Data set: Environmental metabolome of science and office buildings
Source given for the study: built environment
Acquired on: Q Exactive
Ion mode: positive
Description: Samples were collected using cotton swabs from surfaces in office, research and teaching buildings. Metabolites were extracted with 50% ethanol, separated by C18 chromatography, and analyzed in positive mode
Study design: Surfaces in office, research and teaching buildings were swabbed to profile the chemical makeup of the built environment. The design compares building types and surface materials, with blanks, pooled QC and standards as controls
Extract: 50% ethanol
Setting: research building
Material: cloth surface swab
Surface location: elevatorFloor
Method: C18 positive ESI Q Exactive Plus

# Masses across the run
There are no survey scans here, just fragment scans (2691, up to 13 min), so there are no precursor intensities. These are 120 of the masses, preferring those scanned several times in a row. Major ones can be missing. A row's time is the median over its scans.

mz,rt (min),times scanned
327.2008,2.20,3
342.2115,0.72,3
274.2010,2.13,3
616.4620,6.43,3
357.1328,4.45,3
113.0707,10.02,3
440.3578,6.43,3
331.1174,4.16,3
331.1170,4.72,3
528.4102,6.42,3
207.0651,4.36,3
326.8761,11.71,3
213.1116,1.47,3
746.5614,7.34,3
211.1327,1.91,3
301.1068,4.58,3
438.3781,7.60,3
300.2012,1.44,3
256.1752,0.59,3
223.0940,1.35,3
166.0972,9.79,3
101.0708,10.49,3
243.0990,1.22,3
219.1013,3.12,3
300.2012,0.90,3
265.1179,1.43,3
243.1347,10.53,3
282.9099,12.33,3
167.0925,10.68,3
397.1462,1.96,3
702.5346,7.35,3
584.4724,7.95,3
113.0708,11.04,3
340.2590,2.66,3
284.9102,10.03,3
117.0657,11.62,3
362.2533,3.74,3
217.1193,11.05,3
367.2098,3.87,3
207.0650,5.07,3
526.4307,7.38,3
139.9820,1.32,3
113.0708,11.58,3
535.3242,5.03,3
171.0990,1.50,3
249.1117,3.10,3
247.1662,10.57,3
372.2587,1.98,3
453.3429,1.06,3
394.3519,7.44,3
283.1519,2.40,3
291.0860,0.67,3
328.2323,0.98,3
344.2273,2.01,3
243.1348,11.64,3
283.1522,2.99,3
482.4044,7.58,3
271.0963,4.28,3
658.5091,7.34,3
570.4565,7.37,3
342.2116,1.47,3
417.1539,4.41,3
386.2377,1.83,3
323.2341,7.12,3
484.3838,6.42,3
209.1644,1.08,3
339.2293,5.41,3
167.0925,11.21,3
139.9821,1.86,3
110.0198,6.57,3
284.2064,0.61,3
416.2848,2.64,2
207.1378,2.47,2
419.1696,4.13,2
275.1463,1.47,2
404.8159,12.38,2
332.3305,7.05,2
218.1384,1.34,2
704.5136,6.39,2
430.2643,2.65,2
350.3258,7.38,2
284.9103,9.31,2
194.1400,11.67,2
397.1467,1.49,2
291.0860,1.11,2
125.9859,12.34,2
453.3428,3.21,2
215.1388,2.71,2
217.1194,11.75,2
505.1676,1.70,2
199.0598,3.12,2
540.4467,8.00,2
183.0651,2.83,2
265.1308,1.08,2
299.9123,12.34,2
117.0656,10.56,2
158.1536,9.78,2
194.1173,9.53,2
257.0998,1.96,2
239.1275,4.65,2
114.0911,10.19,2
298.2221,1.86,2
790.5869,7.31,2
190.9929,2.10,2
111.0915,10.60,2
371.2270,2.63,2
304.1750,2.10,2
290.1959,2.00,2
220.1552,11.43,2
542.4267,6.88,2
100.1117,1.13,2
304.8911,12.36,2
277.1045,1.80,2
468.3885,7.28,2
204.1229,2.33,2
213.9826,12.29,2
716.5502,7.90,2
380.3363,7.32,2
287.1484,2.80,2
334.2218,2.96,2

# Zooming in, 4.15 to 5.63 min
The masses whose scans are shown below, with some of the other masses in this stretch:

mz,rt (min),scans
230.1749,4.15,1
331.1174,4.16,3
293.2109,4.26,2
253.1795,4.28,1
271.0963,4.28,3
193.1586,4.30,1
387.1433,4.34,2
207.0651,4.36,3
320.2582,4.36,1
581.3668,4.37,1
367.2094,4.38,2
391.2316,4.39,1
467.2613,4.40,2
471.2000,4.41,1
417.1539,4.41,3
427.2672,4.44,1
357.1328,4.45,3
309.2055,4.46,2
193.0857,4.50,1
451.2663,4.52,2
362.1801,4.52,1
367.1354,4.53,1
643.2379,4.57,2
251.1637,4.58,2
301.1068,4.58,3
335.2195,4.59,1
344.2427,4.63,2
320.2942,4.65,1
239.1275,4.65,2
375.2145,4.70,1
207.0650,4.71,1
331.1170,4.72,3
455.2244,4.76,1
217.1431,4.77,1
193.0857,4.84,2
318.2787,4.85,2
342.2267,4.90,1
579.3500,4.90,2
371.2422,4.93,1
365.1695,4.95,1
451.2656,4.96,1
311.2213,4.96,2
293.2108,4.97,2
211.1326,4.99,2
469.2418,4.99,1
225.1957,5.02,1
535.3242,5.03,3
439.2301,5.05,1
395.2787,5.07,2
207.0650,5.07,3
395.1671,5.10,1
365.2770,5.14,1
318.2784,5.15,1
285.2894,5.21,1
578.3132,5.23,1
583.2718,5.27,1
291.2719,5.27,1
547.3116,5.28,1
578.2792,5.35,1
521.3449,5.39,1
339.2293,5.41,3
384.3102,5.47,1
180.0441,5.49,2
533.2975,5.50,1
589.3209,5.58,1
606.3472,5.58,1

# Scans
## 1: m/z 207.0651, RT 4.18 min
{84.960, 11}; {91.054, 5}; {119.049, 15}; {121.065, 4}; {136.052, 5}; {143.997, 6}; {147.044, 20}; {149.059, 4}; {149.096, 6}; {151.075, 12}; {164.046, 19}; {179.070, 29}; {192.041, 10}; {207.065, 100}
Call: The ion is C11H11O4+.

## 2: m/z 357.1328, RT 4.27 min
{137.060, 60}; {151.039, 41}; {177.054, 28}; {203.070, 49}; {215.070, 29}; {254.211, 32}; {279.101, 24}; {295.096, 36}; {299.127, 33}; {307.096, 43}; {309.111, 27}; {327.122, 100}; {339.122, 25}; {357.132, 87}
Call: Level 4: C20H21O6+.

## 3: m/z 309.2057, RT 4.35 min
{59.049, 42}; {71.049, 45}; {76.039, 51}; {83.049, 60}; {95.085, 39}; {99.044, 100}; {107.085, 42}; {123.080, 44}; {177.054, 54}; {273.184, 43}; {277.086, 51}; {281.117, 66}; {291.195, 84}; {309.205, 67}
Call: The ion is C18H29O4+.

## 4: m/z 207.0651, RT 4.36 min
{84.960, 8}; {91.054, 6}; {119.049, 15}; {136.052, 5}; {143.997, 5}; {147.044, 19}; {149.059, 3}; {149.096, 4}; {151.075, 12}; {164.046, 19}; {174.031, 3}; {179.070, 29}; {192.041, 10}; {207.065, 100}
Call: Fragments: 179.070 C10H11O3+, 147.044 C9H7O2+. Ion C11H11O4+, likely [M+H]+ of C11H10O4; structure open.

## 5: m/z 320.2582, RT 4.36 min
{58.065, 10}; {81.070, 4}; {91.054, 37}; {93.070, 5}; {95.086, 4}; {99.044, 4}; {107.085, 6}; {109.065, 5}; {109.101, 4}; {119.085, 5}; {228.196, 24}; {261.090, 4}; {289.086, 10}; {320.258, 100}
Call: Peaks explained: 228.196 C13H26NO2+, 91.054 C7H7+. Ion C20H34NO2+, likely [M]+ of C20H34NO2; structure open.
Possible structures for C20H34NO2 [M]+ (probability):
C[N+](C)(CCCCCCCCCCC(=O)O)Cc1ccccc1 (in silico): 21%
something else: 79%

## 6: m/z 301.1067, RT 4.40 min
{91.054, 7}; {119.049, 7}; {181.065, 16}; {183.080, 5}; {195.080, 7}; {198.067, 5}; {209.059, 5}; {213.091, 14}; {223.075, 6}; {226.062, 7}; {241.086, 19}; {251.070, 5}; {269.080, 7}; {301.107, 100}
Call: Ion C17H17O5+, likely [M+H]+ of C17H16O5; structure open.

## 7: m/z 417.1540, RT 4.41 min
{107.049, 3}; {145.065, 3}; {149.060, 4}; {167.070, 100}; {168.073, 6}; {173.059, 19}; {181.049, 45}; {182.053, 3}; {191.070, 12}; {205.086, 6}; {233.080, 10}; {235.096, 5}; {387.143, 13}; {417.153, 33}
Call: Assigned ions: 387.143 C21H23O7+, 181.049 C9H9O4+, 173.059 C11H9O2+, 167.070 C9H11O3+. The ion is C22H25O8+.

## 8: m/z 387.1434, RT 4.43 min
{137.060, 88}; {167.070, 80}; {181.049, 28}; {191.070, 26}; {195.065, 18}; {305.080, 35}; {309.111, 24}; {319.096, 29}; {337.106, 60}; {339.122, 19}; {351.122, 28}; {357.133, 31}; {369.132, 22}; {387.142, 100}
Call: The ion is C21H23O7+.

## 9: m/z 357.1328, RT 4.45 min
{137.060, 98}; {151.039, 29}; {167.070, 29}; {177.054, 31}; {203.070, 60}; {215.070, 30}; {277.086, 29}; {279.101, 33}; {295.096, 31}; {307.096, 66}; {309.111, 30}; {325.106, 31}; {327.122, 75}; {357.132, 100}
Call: The ion is C20H21O6+.

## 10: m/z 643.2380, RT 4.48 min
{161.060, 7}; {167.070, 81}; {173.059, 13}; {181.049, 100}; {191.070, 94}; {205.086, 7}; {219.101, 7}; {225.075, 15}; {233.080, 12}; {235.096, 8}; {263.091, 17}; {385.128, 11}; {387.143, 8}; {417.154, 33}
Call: Fragments: 191.070 C11H11O3+, 181.049 C9H9O4+, 167.070 C9H11O3+. Ion C33H39O13+, likely [M+H]+ of C33H38O13; structure open.

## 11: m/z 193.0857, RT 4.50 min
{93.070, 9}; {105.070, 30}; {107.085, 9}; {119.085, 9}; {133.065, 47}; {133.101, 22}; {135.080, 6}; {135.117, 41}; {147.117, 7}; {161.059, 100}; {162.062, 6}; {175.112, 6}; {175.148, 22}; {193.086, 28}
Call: The ion is C11H13O3+.

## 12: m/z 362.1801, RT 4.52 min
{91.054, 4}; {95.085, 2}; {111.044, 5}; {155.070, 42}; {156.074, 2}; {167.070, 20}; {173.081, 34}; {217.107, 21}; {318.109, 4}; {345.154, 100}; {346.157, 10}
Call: Mass differences fit NH3 to 345.154. Assigned product ions: 345.154 C16H25O8+, 173.081 C8H13O4+, 155.070 C8H11O3+. [M+NH4]+ of C16H24O8; best candidate, uncertain: 1,4,11,14-tetraoxacycloicosane-5,10,15,20-tetrone, O=C1CCCCC(=O)OCCOC(=O)CCCCC(=O)OCCO1.
Possible structures for C16H24O8 [M+NH4]+ (probability):
1,4,11,14-tetraoxacycloicosane-5,10,15,20-tetrone, O=C1CCCCC(=O)OCCOC(=O)CCCCC(=O)OCCO1: 52%
1,6,11,16-tetraoxacycloicosane-2,5,12,15-tetrone, O=C1CCC(=O)OCCCCOC(=O)CCC(=O)OCCCCO1: 3%
something else: 45%

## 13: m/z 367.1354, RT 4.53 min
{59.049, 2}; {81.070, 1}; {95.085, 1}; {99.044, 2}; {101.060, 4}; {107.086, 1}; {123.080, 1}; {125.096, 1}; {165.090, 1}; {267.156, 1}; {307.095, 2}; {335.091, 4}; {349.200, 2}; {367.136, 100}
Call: Appears at about the same time as scan 12, and together they fit one molecule, C16H24O8, as [M+NH4]+ there and [M+Na]+ here. So this ion is probably C16H24NaO8+.

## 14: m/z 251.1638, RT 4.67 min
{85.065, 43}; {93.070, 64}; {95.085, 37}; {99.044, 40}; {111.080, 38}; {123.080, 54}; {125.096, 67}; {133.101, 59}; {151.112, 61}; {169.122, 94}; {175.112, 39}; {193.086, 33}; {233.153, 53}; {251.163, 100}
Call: Assigned ions: 169.122 C10H17O2+, 125.096 C8H13O+. The ion is C15H23O3+.

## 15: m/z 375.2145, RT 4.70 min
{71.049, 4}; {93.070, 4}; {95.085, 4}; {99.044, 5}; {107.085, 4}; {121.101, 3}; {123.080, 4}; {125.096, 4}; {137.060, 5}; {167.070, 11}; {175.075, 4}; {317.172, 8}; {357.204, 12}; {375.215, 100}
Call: Mass differences fit H2O to 357.204. Low-mass fragments fit 137.060 C8H9O2+, 125.096 C8H13O+, 123.080 C8H11O+, 99.044 C5H7O2+, 95.085 C7H11+. Formula candidates: C20H32NaO5+, score 0.17.

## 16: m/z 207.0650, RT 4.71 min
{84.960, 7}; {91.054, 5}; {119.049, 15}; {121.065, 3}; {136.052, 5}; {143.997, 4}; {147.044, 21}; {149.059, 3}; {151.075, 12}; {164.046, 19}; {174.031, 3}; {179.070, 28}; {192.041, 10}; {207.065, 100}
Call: Ion C11H11O4+, likely [M+H]+ of C11H10O4; structure open.

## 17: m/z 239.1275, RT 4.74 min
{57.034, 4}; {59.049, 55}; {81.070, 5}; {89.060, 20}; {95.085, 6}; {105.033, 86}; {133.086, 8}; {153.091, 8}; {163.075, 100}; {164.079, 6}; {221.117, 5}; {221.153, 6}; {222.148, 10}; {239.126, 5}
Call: Ion C13H19O4+, likely [M+H]+ of C13H18O4; structure open. Likely class: Benzene and substituted derivatives.
Possible structures for C13H18O4 [M+H]+ (probability):
1-(2-hydroxypropoxy)propan-2-yl benzoate, CC(O)COCC(C)OC(=O)c1ccccc1: 10%
something else: 90%

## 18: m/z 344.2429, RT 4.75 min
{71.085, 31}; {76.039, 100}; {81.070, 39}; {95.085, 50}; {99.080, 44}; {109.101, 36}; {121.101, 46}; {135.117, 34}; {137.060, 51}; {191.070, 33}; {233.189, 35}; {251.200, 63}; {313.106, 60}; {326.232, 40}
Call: Peaks explained: 251.200 C16H27O2+, 137.060 C8H9O2+, 95.085 C7H11+, 76.039 C2H6NO2+. Ion C18H34NO5+, likely [M+H]+ of C18H33NO5; structure open. Likely class: Carboxylic acids and derivatives.

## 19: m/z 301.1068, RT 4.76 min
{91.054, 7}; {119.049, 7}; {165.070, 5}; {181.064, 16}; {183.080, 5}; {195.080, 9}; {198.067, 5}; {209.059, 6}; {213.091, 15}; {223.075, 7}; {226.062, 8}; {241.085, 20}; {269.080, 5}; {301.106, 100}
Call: Ion C17H17O5+, likely [M+H]+ of C17H16O5; structure open.

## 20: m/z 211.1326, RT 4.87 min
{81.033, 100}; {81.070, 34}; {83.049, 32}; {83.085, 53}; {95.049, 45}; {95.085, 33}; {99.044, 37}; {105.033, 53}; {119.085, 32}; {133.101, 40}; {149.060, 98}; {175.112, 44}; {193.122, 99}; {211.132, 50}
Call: Assigned product ions: 193.122 C12H17O2+, 149.060 C9H9O2+, 83.085 C6H11+, 81.033 C5H5O+. The ion is C12H19O3+.

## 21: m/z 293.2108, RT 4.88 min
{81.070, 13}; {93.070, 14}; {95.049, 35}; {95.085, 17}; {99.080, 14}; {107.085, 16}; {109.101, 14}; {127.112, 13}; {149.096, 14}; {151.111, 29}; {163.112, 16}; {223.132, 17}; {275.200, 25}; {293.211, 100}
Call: Fragment formulas: 275.200 C18H27O2+, 151.111 C10H15O+, 95.085 C7H11+, 95.049 C6H7O+. The ion is C18H29O3+.

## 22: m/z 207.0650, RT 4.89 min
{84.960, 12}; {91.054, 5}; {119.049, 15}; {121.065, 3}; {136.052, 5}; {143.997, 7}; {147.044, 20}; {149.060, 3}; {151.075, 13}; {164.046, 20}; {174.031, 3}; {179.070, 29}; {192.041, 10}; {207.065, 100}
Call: The ion is C11H11O4+.

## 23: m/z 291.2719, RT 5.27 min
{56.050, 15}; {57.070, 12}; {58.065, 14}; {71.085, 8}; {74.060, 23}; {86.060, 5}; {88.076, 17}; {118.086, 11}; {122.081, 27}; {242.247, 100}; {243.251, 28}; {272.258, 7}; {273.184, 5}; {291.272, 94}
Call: [M+H]+ of C16H35NO3; a weak lead is N,N-bis(2-hydroxyethyl)dodecan-1-amine oxide, CCCCCCCCCCCC[N+]([O-])(CCO)CCO or something close to it. Likely class: Organonitrogen compounds. The selected precursor is its M+1 isotope peak.

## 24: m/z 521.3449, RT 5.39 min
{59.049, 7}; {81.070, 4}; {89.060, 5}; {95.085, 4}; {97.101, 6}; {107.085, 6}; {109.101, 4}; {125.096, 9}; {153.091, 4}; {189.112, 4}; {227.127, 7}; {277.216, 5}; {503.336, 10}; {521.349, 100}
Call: Mass differences fit H2O to 503.336. Assigned product ions: 503.336 C30H47O6+, 227.127 C12H19O4+, 125.096 C8H13O+. Ion formula probably C30H49O7+.

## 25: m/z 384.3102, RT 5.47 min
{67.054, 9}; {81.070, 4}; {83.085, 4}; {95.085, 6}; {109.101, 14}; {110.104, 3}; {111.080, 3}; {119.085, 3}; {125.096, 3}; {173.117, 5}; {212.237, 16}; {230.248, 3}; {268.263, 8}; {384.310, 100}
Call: Assigned product ions: 212.237 C14H30N+, 109.101 C8H13+. Ion formula probably C22H42NO4+.

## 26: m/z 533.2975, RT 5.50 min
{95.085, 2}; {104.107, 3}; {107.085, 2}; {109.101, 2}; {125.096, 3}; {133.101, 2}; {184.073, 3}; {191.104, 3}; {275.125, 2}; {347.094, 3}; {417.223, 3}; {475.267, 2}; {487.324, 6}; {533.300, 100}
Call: Low-mass fragments fit 125.096 C8H13O+, 109.101 C8H13+, 107.085 C8H11+, 104.107 C5H14NO+, 95.085 C7H11+. Often a marker: 104.107 (choline); isomers are possible.

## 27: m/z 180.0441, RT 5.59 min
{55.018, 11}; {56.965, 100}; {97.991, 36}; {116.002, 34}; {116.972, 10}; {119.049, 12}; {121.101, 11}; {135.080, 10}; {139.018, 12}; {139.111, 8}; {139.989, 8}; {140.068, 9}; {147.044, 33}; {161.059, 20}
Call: Low-mass fragments fit 55.018 C3H3O+.

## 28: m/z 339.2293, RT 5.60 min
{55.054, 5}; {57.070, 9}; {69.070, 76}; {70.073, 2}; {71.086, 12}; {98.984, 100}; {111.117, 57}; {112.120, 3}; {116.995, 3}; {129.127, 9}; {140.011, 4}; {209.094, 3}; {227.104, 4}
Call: Assigned product ions: 98.984 H4O4P+, 69.070 C5H9+. Ion C16H36O5P+, likely [M+H]+ of C16H35O5P; structure open. Likely class: Organic phosphoric acids and derivatives.

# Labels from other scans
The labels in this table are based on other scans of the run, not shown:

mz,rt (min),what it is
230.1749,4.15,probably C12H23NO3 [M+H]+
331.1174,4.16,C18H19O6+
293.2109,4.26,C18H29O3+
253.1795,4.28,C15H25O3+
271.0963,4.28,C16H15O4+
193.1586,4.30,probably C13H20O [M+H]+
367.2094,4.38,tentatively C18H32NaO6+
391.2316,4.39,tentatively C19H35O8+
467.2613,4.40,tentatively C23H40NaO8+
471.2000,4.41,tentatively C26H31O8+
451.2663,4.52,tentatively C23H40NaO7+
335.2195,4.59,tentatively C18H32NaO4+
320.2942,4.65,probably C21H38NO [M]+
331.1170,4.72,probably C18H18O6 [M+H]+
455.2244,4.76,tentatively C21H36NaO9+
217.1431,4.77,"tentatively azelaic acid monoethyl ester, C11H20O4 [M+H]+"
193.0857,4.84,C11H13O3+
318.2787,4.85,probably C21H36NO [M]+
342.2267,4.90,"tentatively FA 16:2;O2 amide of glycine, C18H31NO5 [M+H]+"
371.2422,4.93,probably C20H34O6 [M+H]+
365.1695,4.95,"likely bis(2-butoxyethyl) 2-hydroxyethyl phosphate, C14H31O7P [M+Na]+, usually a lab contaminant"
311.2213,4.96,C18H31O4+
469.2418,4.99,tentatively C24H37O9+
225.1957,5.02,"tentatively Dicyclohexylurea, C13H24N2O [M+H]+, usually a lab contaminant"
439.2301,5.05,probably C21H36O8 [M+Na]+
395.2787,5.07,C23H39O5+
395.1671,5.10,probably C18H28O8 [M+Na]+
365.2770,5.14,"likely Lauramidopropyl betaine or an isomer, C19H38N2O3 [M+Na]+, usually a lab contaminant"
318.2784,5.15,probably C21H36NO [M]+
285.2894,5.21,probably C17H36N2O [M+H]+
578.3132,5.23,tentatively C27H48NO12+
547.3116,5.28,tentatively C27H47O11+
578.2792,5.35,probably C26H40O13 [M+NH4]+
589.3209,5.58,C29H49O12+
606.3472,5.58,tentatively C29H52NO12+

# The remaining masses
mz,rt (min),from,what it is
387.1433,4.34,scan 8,C21H23O7+
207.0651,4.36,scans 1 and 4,probably C11H10O4 [M+H]+
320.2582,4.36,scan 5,probably C20H34NO2 [M]+
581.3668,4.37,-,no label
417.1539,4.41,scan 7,C22H25O8+
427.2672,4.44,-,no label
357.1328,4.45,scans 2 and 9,C20H21O6+
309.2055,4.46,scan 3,C18H29O4+
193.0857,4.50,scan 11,C11H13O3+
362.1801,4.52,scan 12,"tentatively 1,4,11,14-tetraoxacycloicosane-5,10,15,20-tetrone, C16H24O8 [M+NH4]+, usually a lab contaminant"
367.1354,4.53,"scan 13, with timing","probably [M+Na]+ of the molecule that gives 362.1801 (C16H24O8), usually a lab contaminant"
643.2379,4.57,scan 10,probably C33H38O13 [M+H]+
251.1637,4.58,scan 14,C15H23O3+
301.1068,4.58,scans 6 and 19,probably C17H16O5 [M+H]+
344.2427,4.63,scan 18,probably C18H33NO5 [M+H]+
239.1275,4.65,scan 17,probably C13H18O4 [M+H]+
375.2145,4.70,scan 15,no label
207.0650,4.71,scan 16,probably C11H10O4 [M+H]+
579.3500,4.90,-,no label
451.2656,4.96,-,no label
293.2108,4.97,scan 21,C18H29O3+
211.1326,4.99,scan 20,C12H19O3+
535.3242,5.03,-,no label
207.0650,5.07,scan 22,C11H11O4+
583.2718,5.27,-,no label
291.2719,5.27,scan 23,perhaps an isotope peak of C16H36NO3+
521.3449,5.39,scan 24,tentatively C30H49O7+
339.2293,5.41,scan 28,probably C16H35O5P [M+H]+
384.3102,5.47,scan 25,tentatively C22H42NO4+
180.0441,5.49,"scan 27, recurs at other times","no label (perhaps background, or a peak's tail)"
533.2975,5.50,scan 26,no label

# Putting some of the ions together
- At 4.52 min, 2 masses probably come from one molecule, tentatively 1,4,11,14-tetraoxacycloicosane-5,10,15,20-tetrone (C16H24O8), usually a lab contaminant: 362.1801 [M+NH4]+ and 367.1354 [M+Na]+.